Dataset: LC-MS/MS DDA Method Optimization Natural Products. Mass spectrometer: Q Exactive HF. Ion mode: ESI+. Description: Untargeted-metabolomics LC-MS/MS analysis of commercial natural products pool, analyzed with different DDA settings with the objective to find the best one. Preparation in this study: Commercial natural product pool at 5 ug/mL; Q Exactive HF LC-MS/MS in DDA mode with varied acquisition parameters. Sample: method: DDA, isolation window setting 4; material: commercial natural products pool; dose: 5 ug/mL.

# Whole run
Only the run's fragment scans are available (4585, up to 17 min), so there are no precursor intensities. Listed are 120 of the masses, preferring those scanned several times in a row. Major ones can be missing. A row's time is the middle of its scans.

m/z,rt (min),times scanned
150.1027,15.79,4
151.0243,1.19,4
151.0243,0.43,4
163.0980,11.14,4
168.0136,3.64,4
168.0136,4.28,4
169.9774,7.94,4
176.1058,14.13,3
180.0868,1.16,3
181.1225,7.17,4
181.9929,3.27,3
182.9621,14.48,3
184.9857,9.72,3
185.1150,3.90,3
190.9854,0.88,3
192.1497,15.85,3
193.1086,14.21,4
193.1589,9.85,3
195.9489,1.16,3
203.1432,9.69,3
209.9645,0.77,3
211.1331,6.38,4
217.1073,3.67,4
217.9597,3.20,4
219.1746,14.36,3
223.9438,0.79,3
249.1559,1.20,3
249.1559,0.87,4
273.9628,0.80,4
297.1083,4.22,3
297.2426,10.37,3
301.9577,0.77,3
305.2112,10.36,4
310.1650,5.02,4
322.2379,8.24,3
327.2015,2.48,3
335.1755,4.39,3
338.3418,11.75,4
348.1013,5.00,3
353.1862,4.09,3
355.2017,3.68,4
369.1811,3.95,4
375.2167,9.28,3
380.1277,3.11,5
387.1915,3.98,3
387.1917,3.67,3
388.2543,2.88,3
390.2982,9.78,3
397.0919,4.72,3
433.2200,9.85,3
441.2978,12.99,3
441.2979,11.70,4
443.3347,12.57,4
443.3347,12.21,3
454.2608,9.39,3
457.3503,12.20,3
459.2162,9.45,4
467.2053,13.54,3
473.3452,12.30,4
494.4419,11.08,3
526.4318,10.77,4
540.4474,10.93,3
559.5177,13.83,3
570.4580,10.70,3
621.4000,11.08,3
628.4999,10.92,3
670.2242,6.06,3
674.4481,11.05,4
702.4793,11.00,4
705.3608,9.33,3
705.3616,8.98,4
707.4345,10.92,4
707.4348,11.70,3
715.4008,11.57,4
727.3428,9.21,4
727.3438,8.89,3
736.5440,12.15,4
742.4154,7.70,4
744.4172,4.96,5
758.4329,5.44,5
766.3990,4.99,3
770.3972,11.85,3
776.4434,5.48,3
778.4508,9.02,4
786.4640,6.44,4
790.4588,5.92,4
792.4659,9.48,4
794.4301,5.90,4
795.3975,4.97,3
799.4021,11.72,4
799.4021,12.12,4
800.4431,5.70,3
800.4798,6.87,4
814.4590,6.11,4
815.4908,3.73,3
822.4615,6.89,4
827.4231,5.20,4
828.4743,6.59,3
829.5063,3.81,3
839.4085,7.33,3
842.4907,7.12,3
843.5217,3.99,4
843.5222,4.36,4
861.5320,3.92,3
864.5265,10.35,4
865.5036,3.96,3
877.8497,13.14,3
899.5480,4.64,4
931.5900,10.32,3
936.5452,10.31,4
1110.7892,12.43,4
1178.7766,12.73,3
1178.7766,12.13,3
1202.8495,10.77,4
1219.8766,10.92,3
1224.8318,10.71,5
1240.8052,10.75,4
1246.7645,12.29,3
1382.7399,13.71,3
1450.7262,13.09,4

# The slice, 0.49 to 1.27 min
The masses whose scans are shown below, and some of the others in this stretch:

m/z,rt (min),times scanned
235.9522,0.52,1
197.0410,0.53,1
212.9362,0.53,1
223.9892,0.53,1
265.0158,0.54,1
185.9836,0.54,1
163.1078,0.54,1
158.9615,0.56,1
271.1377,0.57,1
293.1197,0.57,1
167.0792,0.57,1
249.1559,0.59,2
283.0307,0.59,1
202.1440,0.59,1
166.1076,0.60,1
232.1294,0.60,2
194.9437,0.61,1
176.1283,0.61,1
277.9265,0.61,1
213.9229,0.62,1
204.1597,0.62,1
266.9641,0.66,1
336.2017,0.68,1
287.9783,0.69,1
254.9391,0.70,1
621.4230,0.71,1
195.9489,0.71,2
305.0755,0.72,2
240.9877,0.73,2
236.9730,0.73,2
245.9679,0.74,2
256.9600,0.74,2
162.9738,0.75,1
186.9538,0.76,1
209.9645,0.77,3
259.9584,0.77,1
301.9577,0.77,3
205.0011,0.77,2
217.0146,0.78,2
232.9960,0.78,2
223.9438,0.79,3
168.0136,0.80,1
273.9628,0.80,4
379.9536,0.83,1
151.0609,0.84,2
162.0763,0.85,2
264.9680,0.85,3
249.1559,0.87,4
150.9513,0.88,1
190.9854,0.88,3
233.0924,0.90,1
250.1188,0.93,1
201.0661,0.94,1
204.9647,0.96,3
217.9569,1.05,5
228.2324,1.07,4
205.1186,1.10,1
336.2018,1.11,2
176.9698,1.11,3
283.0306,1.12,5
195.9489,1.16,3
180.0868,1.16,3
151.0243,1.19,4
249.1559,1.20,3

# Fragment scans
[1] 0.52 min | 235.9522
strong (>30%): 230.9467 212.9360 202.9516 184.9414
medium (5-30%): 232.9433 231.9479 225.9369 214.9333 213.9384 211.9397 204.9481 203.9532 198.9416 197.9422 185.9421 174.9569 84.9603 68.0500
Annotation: Likely inorganic or metal-containing ion.

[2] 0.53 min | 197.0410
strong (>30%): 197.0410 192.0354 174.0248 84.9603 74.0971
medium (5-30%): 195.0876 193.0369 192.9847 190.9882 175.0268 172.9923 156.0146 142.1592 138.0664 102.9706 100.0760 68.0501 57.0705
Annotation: No annotation.

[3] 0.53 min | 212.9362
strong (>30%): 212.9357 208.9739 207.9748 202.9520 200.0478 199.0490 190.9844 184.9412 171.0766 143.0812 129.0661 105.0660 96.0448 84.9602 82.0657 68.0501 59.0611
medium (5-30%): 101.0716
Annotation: Precursor loses CO to 184.9412.

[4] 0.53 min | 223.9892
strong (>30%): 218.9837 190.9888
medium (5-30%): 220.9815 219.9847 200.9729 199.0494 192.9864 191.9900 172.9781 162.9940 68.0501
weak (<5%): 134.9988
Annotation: Likely metal adduct ion.

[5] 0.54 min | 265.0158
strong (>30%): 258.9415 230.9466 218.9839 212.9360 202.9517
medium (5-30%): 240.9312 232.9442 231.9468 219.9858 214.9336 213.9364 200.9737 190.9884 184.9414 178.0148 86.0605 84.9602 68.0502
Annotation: Likely inorganic or metal-containing ion.

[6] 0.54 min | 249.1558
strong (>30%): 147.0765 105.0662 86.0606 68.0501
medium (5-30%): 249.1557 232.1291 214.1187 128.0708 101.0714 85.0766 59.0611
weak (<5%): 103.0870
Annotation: [M+H]+, C9H20N4O4, CN(CC(=O)O)NC(=O)CC(N)CC(O)CN, Negamycin [level 2]. Compound class: Organic acids and derivatives / Carboxylic acids and derivatives.
Peak formulas, by exact mass: 59.0611: C2H7N2+ loss of C7H14N2O4; 68.0501: C4H6N+ loss of C5H15N3O4; 85.0766: C4H9N2+ loss of C5H12N2O4; 86.0606: C4H8NO+ loss of C5H13N3O3; 101.0714: C4H9N2O+ loss of C5H12N2O3; 103.0870: C4H11N2O+ from *C(N)CC(O)CN; 105.0662: C3H9N2O2+ loss of C6H12N2O2; 128.0708: C6H10NO2+ loss of C3H11N3O2; 147.0765: C5H11N2O3+ from *CC(=O)NN(C)CC(=O)O; 214.1187: C9H16N3O3+ loss of H2O + NH3; 232.1291: C9H18N3O4+ loss of NH3; 249.1557: C9H21N4O4+ precursor

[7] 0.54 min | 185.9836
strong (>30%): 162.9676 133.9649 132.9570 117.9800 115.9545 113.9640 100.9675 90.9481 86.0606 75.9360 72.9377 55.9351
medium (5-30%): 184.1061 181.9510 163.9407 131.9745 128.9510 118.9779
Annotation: Likely inorganic or metal-containing ion.

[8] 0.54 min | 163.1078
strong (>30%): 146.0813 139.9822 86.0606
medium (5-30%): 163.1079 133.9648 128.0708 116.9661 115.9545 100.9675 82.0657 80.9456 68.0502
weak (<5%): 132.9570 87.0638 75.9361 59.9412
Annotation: Ion C6H15N2O3+, likely [M+H]+ of C6H14N2O3; structure open. Likely class: Carboxylic acids and derivatives.
Peak formulas, by exact mass: 68.0502: C4H6N+; 82.0657: C5H8N+; 86.0606: C4H8NO+ loss of C2H7NO2; 128.0708: C6H10NO2+ loss of H2O + NH3; 146.0813: C6H12NO3+ loss of NH3; 163.1079: C6H15N2O3+ precursor

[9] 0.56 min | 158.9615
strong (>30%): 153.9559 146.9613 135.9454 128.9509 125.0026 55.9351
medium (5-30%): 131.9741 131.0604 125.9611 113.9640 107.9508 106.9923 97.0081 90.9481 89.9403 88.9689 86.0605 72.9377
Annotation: Likely salt cluster ion.

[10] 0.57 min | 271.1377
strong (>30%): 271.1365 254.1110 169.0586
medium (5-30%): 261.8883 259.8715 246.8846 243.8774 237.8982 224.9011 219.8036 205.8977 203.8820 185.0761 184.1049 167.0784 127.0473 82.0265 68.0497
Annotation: Appears at about the same time as scan 6, and together they fit one molecule, C9H20N4O4, as [M+H]+ there and [M+Na]+ here. Without that clue: Precursor loses NH3 to 254.1110. Low-mass fragments fit 68.0497 C4H6N+. Formula candidates: C9H20N4NaO4+ 0.14.

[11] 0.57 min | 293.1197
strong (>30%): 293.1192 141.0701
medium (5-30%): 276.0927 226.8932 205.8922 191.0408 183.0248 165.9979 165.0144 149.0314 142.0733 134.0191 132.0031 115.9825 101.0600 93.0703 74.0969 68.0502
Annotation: Elutes with scan 6, and together they fit one molecule, C9H20N4O4, as [M+H]+ there and [M+2Na-H]+ here. Going by this scan only: Precursor loses NH3 to 276.0927. Low-mass fragments fit 141.0701 C11H9+, 101.0600 C5H9O2+, 93.0703 C7H9+, 74.0969 C4H12N+.

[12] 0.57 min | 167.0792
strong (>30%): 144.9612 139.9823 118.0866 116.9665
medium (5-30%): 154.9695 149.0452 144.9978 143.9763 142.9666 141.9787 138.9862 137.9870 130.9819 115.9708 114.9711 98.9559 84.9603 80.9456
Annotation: Low-mass fragments fit 118.0866 C5H12NO2+.

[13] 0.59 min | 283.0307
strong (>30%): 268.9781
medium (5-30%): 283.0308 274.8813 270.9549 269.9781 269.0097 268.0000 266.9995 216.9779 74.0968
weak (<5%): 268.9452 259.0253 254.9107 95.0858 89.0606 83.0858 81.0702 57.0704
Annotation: Likely inorganic or metal-containing ion. This scan alone may not settle the call.

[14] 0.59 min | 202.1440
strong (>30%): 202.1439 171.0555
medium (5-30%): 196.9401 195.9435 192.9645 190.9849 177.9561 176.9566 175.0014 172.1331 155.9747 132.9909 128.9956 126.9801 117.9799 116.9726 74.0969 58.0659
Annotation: Ion formula C10H20NO3+; adduct and structure open. May be an in-source fragment. Some main peaks are unassigned, so the spectrum may be mixed.

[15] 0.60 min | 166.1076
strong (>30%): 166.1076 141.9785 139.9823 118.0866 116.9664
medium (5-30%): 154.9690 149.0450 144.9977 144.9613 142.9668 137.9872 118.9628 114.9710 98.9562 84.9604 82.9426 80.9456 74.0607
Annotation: Ion formula C6H16NO4+; adduct and structure open. This scan alone may not settle the call. Some main peaks are unassigned, so the spectrum may be mixed.

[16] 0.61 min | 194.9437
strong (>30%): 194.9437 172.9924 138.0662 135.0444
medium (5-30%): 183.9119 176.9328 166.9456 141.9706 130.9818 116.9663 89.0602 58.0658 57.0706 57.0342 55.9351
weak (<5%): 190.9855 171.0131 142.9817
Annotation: Precursor loses H2O to 176.9328.

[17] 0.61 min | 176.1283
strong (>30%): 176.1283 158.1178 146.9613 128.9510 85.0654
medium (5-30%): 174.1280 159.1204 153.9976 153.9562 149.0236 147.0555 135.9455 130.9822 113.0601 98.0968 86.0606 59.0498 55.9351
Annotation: Ion C8H18NO3+, likely [M+H]+ of C8H17NO3; structure open.

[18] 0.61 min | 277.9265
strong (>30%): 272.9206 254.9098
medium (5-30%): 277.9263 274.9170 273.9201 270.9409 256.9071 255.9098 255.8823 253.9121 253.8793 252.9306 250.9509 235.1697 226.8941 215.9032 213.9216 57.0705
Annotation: Likely inorganic or metal-containing ion.

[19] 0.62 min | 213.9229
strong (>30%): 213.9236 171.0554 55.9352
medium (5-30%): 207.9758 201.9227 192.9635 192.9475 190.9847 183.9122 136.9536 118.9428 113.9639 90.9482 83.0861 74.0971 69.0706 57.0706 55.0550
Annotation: Likely inorganic or metal-containing ion.

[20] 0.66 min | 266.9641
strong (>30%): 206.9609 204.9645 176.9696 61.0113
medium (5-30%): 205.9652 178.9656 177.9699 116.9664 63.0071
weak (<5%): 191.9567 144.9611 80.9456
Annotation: Likely inorganic or metal-containing ion.

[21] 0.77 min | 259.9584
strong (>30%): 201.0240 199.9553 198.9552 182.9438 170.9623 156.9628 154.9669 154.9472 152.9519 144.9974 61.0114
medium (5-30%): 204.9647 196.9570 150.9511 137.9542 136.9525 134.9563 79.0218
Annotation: Likely inorganic or metal-containing ion.

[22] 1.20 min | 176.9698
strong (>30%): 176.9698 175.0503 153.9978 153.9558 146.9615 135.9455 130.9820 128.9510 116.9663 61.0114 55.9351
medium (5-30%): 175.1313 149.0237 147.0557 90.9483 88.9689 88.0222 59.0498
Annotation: Likely inorganic or metal-containing ion.

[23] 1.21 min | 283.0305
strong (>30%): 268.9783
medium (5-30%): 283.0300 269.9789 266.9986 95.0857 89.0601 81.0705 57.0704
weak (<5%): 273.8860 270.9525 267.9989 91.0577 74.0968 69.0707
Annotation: Likely inorganic or metal-containing ion. This scan alone may not settle the call.

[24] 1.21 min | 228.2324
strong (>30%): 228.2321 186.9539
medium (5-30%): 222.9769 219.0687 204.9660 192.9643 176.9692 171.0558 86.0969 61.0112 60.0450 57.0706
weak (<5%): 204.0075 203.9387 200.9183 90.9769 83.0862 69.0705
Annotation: Best ion formula, uncertain: C14H30NO+. This scan alone may not settle the call.

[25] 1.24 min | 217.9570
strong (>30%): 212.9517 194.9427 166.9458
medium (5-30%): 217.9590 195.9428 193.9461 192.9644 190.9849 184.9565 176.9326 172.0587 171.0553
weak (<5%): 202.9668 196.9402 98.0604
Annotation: Likely inorganic or metal-containing ion.

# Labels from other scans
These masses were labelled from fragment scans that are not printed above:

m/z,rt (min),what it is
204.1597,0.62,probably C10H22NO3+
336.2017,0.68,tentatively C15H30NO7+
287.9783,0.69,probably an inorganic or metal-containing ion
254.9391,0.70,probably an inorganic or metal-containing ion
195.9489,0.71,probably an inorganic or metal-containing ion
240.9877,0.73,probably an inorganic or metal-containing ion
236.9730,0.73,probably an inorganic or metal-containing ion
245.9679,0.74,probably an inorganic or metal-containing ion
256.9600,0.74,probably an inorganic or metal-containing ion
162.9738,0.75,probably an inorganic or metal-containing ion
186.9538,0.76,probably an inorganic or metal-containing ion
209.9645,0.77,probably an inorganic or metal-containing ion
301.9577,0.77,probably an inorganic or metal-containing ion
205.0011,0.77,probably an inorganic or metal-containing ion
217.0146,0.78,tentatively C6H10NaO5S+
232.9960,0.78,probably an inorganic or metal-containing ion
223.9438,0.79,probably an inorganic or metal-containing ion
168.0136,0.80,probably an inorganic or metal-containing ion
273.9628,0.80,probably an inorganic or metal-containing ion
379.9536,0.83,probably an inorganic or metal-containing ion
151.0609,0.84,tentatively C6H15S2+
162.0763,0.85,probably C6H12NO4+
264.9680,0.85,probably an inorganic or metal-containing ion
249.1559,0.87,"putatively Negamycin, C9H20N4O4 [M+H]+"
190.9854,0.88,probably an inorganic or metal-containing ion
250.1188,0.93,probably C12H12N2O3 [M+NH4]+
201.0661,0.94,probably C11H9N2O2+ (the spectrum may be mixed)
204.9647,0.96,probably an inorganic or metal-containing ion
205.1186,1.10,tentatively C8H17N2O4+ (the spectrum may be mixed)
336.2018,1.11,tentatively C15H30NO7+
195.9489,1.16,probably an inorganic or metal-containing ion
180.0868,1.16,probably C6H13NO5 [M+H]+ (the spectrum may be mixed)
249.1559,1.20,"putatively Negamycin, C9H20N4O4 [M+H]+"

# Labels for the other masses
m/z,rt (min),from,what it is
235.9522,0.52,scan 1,probably an inorganic or metal-containing ion
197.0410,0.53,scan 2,no label
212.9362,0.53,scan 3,no label
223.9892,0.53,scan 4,probably a metal adduct ion
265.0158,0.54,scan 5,probably an inorganic or metal-containing ion
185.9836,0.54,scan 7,probably an inorganic or metal-containing ion
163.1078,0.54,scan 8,probably C6H14N2O3 [M+H]+
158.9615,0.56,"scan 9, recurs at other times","probably a salt cluster ion (perhaps background, or a peak's tail)"
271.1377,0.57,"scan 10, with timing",probably [M+Na]+ of the molecule that gives 249.1559 (putatively Negamycin)
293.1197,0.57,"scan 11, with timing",probably [M+2Na-H]+ of the molecule that gives 249.1559 (putatively Negamycin)
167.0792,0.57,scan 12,no label
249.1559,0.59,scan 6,"putatively Negamycin, C9H20N4O4 [M+H]+"
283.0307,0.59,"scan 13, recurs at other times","probably an inorganic or metal-containing ion (perhaps background, or a peak's tail)"
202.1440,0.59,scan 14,probably C10H20NO3+ (the spectrum may be mixed)
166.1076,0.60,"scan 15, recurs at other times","probably C6H16NO4+ (the spectrum may be mixed) (perhaps background, or a peak's tail)"
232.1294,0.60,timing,probably [M+H-NH3]+ of the molecule that gives 249.1559 (putatively Negamycin)
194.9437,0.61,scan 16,no label
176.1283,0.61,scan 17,probably C8H17NO3 [M+H]+
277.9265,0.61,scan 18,probably an inorganic or metal-containing ion
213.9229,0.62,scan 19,probably an inorganic or metal-containing ion
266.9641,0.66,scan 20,probably an inorganic or metal-containing ion
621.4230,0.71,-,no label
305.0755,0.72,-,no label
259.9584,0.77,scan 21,probably an inorganic or metal-containing ion
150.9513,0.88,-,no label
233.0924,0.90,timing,probably [M+H]+ of the molecule that gives 250.1188 (C12H12N2O3)
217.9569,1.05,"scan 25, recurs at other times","probably an inorganic or metal-containing ion (perhaps background, or a peak's tail)"
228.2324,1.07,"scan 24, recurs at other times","tentatively C14H30NO+ (perhaps background, or a peak's tail)"
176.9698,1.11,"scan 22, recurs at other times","probably an inorganic or metal-containing ion (perhaps background, or a peak's tail)"
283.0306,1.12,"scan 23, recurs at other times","probably an inorganic or metal-containing ion (perhaps background, or a peak's tail)"
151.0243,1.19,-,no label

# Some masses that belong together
- At 0.59 min, 4 masses probably come from one molecule, putatively Negamycin (C9H20N4O4): 249.1559 [M+H]+, 271.1377 [M+Na]+, 293.1197 [M+2Na-H]+ and 232.1294 [M+H-NH3]+.
- At 0.93 min, 2 masses probably come from one molecule, C12H12N2O3: 250.1188 [M+NH4]+ and 233.0924 [M+H]+.